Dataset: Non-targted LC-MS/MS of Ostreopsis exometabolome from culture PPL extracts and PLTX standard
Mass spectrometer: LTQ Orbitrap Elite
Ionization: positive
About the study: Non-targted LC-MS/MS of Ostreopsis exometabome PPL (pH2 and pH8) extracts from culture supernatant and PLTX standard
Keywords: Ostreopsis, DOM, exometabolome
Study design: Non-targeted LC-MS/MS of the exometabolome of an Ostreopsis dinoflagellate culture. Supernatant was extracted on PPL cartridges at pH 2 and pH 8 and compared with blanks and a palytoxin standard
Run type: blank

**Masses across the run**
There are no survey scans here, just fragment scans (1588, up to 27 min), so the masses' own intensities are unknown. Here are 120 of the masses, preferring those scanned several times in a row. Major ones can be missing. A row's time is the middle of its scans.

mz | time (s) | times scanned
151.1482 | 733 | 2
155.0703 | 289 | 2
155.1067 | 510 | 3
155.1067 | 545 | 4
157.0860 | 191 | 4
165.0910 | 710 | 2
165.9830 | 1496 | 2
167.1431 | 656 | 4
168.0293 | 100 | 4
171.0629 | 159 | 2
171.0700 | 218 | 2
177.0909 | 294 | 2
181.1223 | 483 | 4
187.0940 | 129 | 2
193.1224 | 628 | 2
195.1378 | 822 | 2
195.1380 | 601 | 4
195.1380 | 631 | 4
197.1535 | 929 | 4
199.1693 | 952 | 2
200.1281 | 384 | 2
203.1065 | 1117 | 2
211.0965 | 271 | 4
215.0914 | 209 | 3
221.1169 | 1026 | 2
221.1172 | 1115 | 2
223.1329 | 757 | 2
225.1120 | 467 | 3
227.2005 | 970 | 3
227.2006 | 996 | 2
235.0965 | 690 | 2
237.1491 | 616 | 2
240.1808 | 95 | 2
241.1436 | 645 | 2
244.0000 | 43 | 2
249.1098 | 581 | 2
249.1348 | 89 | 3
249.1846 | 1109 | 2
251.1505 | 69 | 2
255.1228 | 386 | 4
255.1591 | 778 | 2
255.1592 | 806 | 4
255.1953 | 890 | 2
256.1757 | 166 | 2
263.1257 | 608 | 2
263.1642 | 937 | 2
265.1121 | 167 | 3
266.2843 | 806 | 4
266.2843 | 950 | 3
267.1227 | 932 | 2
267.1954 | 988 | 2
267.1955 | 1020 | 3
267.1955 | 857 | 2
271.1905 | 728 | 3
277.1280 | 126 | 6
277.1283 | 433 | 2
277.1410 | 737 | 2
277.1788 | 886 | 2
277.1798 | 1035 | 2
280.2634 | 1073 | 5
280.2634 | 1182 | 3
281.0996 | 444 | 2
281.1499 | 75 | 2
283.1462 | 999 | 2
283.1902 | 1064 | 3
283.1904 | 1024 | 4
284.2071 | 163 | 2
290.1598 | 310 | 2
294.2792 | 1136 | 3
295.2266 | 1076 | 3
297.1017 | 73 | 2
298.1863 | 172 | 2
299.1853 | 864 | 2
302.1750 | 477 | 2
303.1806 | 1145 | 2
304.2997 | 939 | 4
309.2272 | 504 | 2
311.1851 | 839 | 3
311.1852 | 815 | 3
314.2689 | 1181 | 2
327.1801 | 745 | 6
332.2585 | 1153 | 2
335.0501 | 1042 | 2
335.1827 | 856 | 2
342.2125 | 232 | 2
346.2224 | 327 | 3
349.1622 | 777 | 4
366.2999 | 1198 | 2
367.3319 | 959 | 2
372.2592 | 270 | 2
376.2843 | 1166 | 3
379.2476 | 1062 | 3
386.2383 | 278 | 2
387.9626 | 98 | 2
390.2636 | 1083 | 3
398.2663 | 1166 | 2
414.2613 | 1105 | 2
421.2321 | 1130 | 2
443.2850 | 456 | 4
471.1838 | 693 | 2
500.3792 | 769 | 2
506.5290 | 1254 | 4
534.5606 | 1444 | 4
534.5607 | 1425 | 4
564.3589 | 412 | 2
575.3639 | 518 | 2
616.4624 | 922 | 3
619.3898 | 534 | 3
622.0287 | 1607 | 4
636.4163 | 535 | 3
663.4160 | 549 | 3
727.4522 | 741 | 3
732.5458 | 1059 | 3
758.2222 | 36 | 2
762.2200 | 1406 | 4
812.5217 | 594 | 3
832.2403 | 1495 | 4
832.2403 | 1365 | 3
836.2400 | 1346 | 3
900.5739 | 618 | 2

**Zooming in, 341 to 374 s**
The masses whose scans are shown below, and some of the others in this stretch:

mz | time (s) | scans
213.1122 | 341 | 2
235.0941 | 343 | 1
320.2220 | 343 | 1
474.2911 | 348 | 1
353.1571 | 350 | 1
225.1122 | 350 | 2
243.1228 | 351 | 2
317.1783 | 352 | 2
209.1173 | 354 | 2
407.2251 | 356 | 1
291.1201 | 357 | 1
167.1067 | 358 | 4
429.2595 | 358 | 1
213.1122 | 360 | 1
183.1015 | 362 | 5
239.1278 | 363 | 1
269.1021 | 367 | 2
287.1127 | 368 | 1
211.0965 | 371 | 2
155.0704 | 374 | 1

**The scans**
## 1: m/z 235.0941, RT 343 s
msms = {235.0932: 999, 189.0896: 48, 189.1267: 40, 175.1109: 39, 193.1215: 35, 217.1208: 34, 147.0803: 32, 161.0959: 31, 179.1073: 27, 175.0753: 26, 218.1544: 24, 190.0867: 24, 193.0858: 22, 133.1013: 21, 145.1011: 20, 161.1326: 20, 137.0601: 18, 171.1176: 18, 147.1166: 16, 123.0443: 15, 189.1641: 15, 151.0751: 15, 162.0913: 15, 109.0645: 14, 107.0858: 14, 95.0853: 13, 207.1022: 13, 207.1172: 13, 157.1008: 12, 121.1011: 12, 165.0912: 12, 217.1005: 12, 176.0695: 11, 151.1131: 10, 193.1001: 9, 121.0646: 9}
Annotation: Composition C11H16NaO4+; not identified further. This ion alone may not settle the call.

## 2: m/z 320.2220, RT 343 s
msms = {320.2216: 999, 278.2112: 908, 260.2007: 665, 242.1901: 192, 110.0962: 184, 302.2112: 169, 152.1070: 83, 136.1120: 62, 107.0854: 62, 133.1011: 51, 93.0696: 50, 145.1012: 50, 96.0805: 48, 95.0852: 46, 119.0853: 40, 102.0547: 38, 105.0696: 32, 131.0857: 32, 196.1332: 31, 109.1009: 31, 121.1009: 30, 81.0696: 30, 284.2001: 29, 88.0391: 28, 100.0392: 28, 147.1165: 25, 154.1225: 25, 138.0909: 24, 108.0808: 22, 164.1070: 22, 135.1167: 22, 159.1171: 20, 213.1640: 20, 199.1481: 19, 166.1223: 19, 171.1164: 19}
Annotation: Composition C19H30NO3+; not identified further.
Annotated peaks:
- 93.0696: C7H9+
- 95.0852: C7H11+
- 96.0805: C6H10N+
- 102.0547: C4H8NO2+
- 107.0854: C8H11+
- 110.0962: C7H12N+
- 119.0853: C9H11+
- 133.1011: C10H13+
- 136.1120: C9H14N+
- 145.1012: C11H13+
- 152.1070: C9H14NO+
- 242.1901: C17H24N+ (C2H6O3 lost)
- 260.2007: C17H26NO+ (C2H4O2 lost)
- 278.2112: C17H28NO2+ (C2H2O lost)
- 302.2112: C19H28NO2+ (H2O lost)
- 320.2216: C19H30NO3+ precursor

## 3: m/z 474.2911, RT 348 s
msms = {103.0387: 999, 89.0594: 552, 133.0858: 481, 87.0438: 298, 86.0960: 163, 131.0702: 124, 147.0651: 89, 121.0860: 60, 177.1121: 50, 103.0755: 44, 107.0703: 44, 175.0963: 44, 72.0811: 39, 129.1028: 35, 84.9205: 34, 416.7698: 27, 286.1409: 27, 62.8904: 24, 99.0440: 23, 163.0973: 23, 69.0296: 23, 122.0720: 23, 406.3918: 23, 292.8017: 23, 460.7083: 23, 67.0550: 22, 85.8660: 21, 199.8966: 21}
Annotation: Likely formula C20H40O11 ([M+NH4]+, ion C20H44NO11+).
Possible structures for C20H40O11 [M+NH4]+ (probability):
- CCOC(=O)COCCOCCOCCOCCOCCOCCOCCOCCO (in silico) (0.19)
- not listed (0.81)
Annotated peaks:
- 87.0438: C4H7O2+
- 89.0594: C4H9O2+
- 103.0387: C4H7O3+
- 103.0755: C5H11O2+
- 107.0703: C4H11O3+
- 121.0860: C5H13O3+
- 131.0702: C6H11O3+
- 133.0858: C6H13O3+
- 147.0651: C6H11O4+
- 175.0963: C8H15O4+
- 177.1121: C8H17O4+

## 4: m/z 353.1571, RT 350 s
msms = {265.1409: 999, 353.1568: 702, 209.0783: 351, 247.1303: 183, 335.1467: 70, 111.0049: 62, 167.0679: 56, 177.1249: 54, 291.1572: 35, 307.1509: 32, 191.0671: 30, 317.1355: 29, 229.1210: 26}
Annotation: Likely formula C16H26O7 ([M+Na]+, ion C16H26NaO7+).
Annotated peaks:
- 111.0049: C3H4NaO3+
- 167.0679: C7H12NaO3+
- 177.1249: C10H18NaO+
- 209.0783: C9H14NaO4+
- 247.1303: C13H20NaO3+
- 265.1409: C13H22NaO4+ (C3H4O3 lost)
- 335.1467: C16H24NaO6+ (H2O lost)
- 353.1568: C16H26NaO7+ precursor

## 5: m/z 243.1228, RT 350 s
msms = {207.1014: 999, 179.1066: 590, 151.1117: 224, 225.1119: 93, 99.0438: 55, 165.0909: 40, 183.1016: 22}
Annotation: Likely formula C12H18O5 ([M+H]+, ion C12H19O5+).
Annotated peaks:
- 99.0438: C5H7O2+
- 151.1117: C10H15O+ (C2H4O4 lost)
- 165.0909: C10H13O2+ (C2H6O3 lost)
- 179.1066: C11H15O2+ (CH2O2 + H2O lost)
- 207.1014: C12H15O3+ (2 H2O lost)
- 225.1119: C12H17O4+ (H2O lost)

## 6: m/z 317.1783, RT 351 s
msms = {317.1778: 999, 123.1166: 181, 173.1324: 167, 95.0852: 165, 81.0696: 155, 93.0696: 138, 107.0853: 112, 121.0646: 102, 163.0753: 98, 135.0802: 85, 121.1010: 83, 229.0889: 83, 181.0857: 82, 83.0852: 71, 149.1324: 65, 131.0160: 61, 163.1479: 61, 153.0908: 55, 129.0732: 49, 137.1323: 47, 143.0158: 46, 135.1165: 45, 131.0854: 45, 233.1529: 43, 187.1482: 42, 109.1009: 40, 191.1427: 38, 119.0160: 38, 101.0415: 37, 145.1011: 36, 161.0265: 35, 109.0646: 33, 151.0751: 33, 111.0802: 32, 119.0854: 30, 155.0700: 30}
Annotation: Tentative formulas, best first: C16H29O4S+ 0.52. If right, neutral C16H28O4S, [M+H]+. If C16H29O4S+: assigned product ions: 233.1529 C15H21O2+, 229.0889 C11H17O3S+, 191.1427 C13H19O+, 187.1482 C14H19+, 181.0857 C10H13O3+, 173.1324 C13H17+, 163.1479 C12H19+, 163.0753 C10H11O2+, 161.0265 C6H9O3S+, 155.0700 C8H11O3+, 153.0908 C9H13O2+, 151.0751 C9H11O2+, 149.1324 C11H17+, 145.1011 C11H13+, 143.0158 C6H7O2S+, 137.1323 C10H17+, 135.1165 C10H15+, 135.0802 C9H11O+, 131.0854 C10H11+, 131.0160 C5H7O2S+, 129.0732 C7H13S+, 123.1166 C9H15+, 121.1010 C9H13+, 121.0646 C8H9O+, 119.0854 C9H11+, 119.0160 C4H7O2S+, 111.0802 C7H11O+, 109.1009 C8H13+, 109.0646 C7H9O+, 107.0853 C8H11+, 101.0415 C5H9S+, 95.0852 C7H11+, 93.0696 C7H9+, 83.0852 C6H11+, 81.0696 C6H9+. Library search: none.

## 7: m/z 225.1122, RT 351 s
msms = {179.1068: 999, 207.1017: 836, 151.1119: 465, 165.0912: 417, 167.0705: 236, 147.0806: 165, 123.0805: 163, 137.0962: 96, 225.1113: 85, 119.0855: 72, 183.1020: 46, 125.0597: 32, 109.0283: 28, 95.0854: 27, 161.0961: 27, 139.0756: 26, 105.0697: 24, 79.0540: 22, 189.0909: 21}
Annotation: Elutes with scan 5, and together they fit one molecule, C12H18O5, as [M+H]+ there and [M+H-H2O]+ here. That would make the ion C12H17O4+.
Annotated peaks:
- 119.0855: C9H11+
- 123.0805: C8H11O+
- 137.0962: C9H13O+ (C3H4O3 lost)
- 147.0806: C10H11O+ (C2H6O3 lost)
- 151.1119: C10H15O+ (C2H2O3 lost)
- 165.0912: C10H13O2+ (C2H4O2 lost)
- 167.0705: C9H11O3+ (C3H6O lost)
- 179.1068: C11H15O2+ (CH2O2 lost)
- 183.1020: C10H15O3+ (C2H2O lost)
- 207.1017: C12H15O3+ (H2O lost)
- 225.1113: C12H17O4+ precursor

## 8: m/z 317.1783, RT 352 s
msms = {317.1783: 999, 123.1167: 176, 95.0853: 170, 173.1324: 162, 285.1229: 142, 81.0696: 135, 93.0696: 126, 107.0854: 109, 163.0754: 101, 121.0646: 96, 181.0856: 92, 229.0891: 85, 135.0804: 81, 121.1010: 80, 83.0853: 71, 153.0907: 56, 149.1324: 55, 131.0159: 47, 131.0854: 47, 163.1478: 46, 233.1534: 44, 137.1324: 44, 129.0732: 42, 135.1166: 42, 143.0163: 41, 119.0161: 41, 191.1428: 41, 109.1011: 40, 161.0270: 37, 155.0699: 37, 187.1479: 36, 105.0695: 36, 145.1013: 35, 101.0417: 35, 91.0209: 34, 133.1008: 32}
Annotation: Small ions: 173.1324 C13H17+, 163.1478 C12H19+, 155.0699 C8H11O3+, 149.1324 C11H17+, 145.1013 C11H13+, 137.1324 C10H17+, 135.1166 C10H15+, 133.1008 C10H13+, 131.0854 C10H11+, 123.1167 C9H15+, 121.1010 C9H13+, 109.1011 C8H13+, 107.0854 C8H11+, 105.0695 C8H9+, 95.0853 C7H11+, 93.0696 C7H9+, 83.0853 C6H11+, 81.0696 C6H9+. Tentative formulas, best first: C16H29O4S+ 0.39. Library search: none.

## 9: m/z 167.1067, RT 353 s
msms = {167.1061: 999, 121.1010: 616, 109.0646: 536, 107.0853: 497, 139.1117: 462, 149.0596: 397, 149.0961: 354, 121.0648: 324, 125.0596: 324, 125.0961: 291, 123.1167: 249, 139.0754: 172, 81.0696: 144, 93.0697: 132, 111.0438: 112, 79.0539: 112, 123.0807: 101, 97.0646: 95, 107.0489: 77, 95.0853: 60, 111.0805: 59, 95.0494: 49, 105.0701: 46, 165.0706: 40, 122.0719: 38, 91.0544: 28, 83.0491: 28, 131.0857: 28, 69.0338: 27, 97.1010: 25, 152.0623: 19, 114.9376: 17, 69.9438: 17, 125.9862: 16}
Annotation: Composition C10H15O2+; not identified further.
Annotated peaks:
- 69.0338: C4H5O+ (C6H10O lost)
- 79.0539: C6H7+ (C4H8O2 lost)
- 81.0696: C6H9+ (C4H6O2 lost)
- 83.0491: C5H7O+ (C5H8O lost)
- 91.0544: C7H7+ (C3H8O2 lost)
- 93.0697: C7H9+ (C3H6O2 lost)
- 95.0494: C6H7O+ (C4H8O lost)
- 95.0853: C7H11+ (C3H4O2 lost)
- 97.0646: C6H9O+ (C4H6O lost)
- 105.0701: C8H9+ (C2H6O2 lost)
- 107.0489: C7H7O+ (C3H8O lost)
- 107.0853: C8H11+ (C2H4O2 lost)
- 109.0646: C7H9O+ (C3H6O lost)
- 111.0438: C6H7O2+ (C4H8 lost)
- 111.0805: C7H11O+ (C3H4O lost)
- 121.0648: C8H9O+ (C2H6O lost)
- 121.1010: C9H13+ (CH2O2 lost)
- 123.0807: C8H11O+ (C2H4O lost)
- 123.1167: C9H15+ (CO2 lost)
- 125.0596: C7H9O2+ (C3H6 lost)
- 125.0961: C8H13O+ (C2H2O lost)
- 131.0857: C10H11+ (2 H2O lost)
- 139.0754: C8H11O2+ (C2H4 lost)
- 139.1117: C9H15O+ (CO lost)
- 149.0961: C10H13O+ (H2O lost)
- 167.1061: C10H15O2+ precursor

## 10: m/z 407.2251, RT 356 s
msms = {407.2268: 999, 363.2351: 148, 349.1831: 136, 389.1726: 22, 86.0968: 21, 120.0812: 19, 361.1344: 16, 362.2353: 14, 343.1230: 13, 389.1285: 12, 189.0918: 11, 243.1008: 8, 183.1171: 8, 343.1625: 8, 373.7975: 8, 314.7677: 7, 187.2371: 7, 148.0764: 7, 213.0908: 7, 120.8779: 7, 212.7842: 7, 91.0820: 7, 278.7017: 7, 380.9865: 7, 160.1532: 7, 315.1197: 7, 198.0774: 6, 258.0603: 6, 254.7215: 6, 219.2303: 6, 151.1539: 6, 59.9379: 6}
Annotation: Losses from the precursor: CO2 to 363.2351. Small ions: 86.0968 C5H12N+. No formula scored well. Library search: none.

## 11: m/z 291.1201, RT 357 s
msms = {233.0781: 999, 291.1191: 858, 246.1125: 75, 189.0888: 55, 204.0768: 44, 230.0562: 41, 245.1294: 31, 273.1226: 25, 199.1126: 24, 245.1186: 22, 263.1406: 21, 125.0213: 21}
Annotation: No formula scored well. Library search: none.

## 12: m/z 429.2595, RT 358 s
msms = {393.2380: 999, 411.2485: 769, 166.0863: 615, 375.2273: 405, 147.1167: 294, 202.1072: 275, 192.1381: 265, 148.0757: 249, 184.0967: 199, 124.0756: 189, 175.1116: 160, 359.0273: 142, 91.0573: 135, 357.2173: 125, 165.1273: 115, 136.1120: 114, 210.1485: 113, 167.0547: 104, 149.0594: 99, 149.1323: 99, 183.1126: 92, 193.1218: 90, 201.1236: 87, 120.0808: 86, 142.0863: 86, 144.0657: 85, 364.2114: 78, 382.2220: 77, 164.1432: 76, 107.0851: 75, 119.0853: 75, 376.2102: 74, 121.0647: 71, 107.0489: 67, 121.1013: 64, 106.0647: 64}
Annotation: Likely formula C21H36N2O7 ([M+H]+, ion C21H37N2O7+).
Annotated peaks:
- 106.0647: C7H8N+
- 107.0489: C7H7O+
- 107.0851: C8H11+
- 119.0853: C9H11+
- 120.0808: C8H10N+
- 121.0647: C8H9O+
- 121.1013: C9H13+
- 124.0756: C7H10NO+
- 136.1120: C9H14N+
- 142.0863: C7H12NO2+
- 144.0657: C6H10NO3+
- 147.1167: C11H15+
- 148.0757: C9H10NO+
- 149.0594: C9H9O2+
- 149.1323: C11H17+
- 164.1432: C11H18N+
- 165.1273: C11H17O+
- 166.0863: C9H12NO2+
- 167.0547: C5H11O6+
- 175.1116: C12H15O+
- 183.1126: C9H15N2O2+
- 184.0967: C9H14NO3+
- 192.1381: C12H18NO+
- 193.1218: C12H17O2+
- 201.1236: C9H17N2O3+
- 202.1072: C9H16NO4+
- 210.1485: C12H20NO2+
- 357.2173: C21H29N2O3+
- 364.2114: C20H30NO5+
- 375.2273: C21H31N2O4+ (3 H2O lost)
- 376.2102: C21H30NO5+ (2 H2O + NH3 lost)
- 382.2220: C20H32NO6+ (CH5NO lost)
- 393.2380: C21H33N2O5+ (2 H2O lost)
- 411.2485: C21H35N2O6+ (H2O lost)

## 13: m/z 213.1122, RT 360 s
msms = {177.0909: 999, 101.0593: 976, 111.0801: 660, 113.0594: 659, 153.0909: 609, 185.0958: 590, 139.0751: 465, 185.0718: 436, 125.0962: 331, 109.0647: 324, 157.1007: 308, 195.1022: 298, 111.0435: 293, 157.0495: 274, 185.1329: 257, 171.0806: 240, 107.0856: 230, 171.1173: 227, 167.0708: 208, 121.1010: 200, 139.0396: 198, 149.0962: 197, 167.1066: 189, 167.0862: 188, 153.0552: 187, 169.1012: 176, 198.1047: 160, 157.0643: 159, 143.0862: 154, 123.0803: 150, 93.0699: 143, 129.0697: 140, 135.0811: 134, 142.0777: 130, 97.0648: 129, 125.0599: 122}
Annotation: Composition C11H17O4+; not identified further.
Annotated peaks:
- 93.0699: C7H9+
- 97.0648: C6H9O+
- 101.0593: C5H9O2+
- 107.0856: C8H11+
- 109.0647: C7H9O+
- 111.0435: C6H7O2+
- 111.0801: C7H11O+
- 113.0594: C6H9O2+
- 121.1010: C9H13+ (C2H4O4 lost)
- 123.0803: C8H11O+ (C3H6O3 lost)
- 125.0599: C7H9O2+ (C4H8O2 lost)
- 125.0962: C8H13O+ (C3H4O3 lost)
- 129.0697: C10H9+
- 139.0396: C7H7O3+ (C4H10O lost)
- 139.0751: C8H11O2+ (C3H6O2 lost)
- 142.0777: C11H10+•
- 149.0962: C10H13O+ (CH2O2 + H2O lost)
- 153.0552: C8H9O3+ (C3H8O lost)
- 153.0909: C9H13O2+ (C2H4O2 lost)
- 157.0495: C7H9O4+ (C4H8 lost)
- 167.0708: C9H11O3+ (C2H6O lost)
- 167.1066: C10H15O2+ (CH2O2 lost)
- 177.0909: C11H13O2+ (2 H2O lost)

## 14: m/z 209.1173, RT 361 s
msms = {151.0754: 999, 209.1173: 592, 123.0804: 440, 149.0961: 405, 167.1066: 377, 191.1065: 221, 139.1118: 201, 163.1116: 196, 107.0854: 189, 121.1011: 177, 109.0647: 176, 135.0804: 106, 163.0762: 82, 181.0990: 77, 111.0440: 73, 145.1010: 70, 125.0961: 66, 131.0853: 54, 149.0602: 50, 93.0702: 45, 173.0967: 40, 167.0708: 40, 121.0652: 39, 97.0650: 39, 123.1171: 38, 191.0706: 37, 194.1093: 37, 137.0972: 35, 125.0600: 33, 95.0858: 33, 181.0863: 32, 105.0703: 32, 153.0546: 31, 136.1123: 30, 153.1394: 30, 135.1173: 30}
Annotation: Composition C12H17O3+; not identified further.
Annotated peaks:
- 93.0702: C7H9+
- 107.0854: C8H11+
- 109.0647: C7H9O+
- 111.0440: C6H7O2+ (C6H10O lost)
- 121.1011: C9H13+ (C3H4O3 lost)
- 123.0804: C8H11O+ (C4H6O2 lost)
- 125.0961: C8H13O+ (C4H4O2 lost)
- 131.0853: C10H11+ (C2H6O3 lost)
- 135.0804: C9H11O+ (C3H6O2 lost)
- 139.1118: C9H15O+ (C3H2O2 lost)
- 145.1010: C11H13+ (CH2O2 + H2O lost)
- 149.0602: C9H9O2+ (C3H8O lost)
- 149.0961: C10H13O+ (C2H4O2 lost)
- 151.0754: C9H11O2+ (C3H6O lost)
- 163.1116: C11H15O+ (CH2O2 lost)
- 167.1066: C10H15O2+ (C2H2O lost)
- 191.1065: C12H15O2+ (H2O lost)
- 209.1173: C12H17O3+ precursor

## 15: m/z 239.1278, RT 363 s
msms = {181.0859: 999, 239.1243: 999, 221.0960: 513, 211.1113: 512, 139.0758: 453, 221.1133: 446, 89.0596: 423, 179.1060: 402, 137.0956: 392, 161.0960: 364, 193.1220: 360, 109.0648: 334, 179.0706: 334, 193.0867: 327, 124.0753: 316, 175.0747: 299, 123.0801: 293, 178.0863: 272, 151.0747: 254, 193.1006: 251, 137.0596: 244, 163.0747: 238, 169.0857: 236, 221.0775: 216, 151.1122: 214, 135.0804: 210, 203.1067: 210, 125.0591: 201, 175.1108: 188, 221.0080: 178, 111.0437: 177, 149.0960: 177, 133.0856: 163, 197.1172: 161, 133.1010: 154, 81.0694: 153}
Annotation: Composition C13H19O4+; not identified further.
Annotated peaks:
- 81.0694: C6H9+
- 89.0596: C4H9O2+
- 109.0648: C7H9O+
- 111.0437: C6H7O2+
- 123.0801: C8H11O+
- 125.0591: C7H9O2+
- 133.0856: C6H13O3+
- 133.1010: C10H13+
- 135.0804: C9H11O+
- 137.0596: C8H9O2+
- 137.0956: C9H13O+
- 139.0758: C8H11O2+
- 149.0960: C10H13O+ (C3H6O3 lost)
- 151.0747: C9H11O2+ (C4H8O2 lost)
- 151.1122: C10H15O+ (C3H4O3 lost)
- 161.0960: C11H13O+ (C2H6O3 lost)
- 163.0747: C10H11O2+ (C3H8O2 lost)
- 169.0857: C9H13O3+ (C4H6O lost)
- 175.0747: C11H11O2+
- 175.1108: C12H15O+ (CH2O2 + H2O lost)
- 179.0706: C10H11O3+ (C3H8O lost)
- 179.1060: C11H15O2+ (C2H4O2 lost)
- 181.0859: C10H13O3+ (C3H6O lost)
- 193.1220: C12H17O2+ (CH2O2 lost)
- 197.1172: C11H17O3+ (C2H2O lost)
- 203.1067: C13H15O2+ (2 H2O lost)

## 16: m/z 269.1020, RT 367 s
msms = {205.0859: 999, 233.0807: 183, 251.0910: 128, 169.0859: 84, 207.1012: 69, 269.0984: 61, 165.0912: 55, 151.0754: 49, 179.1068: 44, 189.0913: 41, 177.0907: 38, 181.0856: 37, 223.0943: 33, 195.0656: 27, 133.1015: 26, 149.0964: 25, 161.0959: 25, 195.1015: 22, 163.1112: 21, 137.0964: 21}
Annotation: Likely formula C13H16O6 ([M+H]+, ion C13H17O6+).
Annotated peaks:
- 151.0754: C9H11O2+
- 165.0912: C10H13O2+
- 169.0859: C9H13O3+
- 179.1068: C11H15O2+ (C2H2O4 lost)
- 189.0913: C12H13O2+ (CH4O4 lost)
- 205.0859: C12H13O3+ (CH2O2 + H2O lost)
- 207.1012: C12H15O3+ (CH2O3 lost)
- 233.0807: C13H13O4+ (2 H2O lost)
- 251.0910: C13H15O5+ (H2O lost)
- 269.0984: C13H17O6+ precursor

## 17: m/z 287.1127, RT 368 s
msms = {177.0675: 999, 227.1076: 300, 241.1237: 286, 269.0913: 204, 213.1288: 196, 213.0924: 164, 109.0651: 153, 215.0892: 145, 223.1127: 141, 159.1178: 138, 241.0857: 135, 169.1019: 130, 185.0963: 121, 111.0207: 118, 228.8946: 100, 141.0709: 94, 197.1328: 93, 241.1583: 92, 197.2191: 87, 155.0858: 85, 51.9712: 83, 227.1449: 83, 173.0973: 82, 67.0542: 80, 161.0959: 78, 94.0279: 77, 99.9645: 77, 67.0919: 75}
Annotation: Composition C13H19O7+; not identified further. This ion alone may not settle the call.

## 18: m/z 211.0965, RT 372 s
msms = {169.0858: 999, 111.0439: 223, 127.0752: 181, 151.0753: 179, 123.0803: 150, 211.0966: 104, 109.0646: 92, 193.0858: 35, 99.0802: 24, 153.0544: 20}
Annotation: Likely formula C11H14O4 ([M+H]+, ion C11H15O4+).
Annotated peaks:
- 109.0646: C7H9O+
- 111.0439: C6H7O2+
- 123.0803: C8H11O+ (C3H4O3 lost)
- 127.0752: C7H11O2+ (C4H4O2 lost)
- 151.0753: C9H11O2+ (C2H4O2 lost)
- 169.0858: C9H13O3+ (C2H2O lost)
- 211.0966: C11H15O4+ precursor

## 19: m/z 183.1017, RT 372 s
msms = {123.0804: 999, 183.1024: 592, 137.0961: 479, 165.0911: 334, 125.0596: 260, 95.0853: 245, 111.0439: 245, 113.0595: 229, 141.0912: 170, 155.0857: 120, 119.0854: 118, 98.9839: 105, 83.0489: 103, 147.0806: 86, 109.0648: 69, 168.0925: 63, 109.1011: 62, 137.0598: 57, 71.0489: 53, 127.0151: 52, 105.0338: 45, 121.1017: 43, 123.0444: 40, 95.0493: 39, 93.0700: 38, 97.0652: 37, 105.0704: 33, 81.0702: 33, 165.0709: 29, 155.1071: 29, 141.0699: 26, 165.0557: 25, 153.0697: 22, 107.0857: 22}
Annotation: Likely formula C10H14O3 ([M+H]+, ion C10H15O3+). This scan alone may not settle the call.
Annotated peaks:
- 71.0489: C4H7O+
- 83.0489: C5H7O+
- 95.0853: C7H11+ (C3H4O3 lost)
- 105.0338: C7H5O+
- 109.0648: C7H9O+ (C3H6O2 lost)
- 109.1011: C8H13+ (C2H2O3 lost)
- 111.0439: C6H7O2+ (C4H8O lost)
- 113.0595: C6H9O2+ (C4H6O lost)
- 119.0854: C9H11+ (CH2O2 + H2O lost)
- 121.1017: C9H13+ (CH2O3 lost)
- 123.0804: C8H11O+ (C2H4O2 lost)
- 125.0596: C7H9O2+ (C3H6O lost)
- 137.0598: C8H9O2+ (C2H6O lost)
- 137.0961: C9H13O+ (CH2O2 lost)
- 141.0912: C8H13O2+ (C2H2O lost)
- 147.0806: C10H11O+ (2 H2O lost)
- 165.0911: C10H13O2+ (H2O lost)
- 183.1024: C10H15O3+ precursor

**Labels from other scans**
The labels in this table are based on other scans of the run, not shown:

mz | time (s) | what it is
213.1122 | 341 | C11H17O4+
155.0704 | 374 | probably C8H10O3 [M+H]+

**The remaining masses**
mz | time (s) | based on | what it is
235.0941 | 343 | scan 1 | probably C11H16NaO4+
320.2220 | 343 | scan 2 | C19H30NO3+
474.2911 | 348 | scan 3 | probably C20H40O11 [M+NH4]+
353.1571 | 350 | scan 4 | probably C16H26O7 [M+Na]+
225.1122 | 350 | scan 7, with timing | probably [M+H-H2O]+ of the molecule that gives 243.1228 (C12H18O5)
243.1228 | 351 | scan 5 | probably C12H18O5 [M+H]+
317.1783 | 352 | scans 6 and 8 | unassigned
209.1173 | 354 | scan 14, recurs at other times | C12H17O3+ (perhaps background, or a peak's tail)
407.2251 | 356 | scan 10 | unassigned
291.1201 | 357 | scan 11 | unassigned
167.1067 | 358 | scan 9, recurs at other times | C10H15O2+ (perhaps background, or a peak's tail)
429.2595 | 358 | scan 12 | probably C21H36N2O7 [M+H]+
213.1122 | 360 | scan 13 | C11H17O4+
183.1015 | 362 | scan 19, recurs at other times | probably C10H14O3 [M+H]+ (perhaps background, or a peak's tail)
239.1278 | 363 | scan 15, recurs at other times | C13H19O4+ (perhaps background, or a peak's tail)
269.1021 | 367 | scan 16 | probably C13H16O6 [M+H]+
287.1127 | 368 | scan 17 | probably C13H19O7+
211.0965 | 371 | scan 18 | probably C11H14O4 [M+H]+

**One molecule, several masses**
- At 351 s, 2 masses probably come from one molecule, C12H18O5: 243.1228 [M+H]+ and 225.1122 [M+H-H2O]+.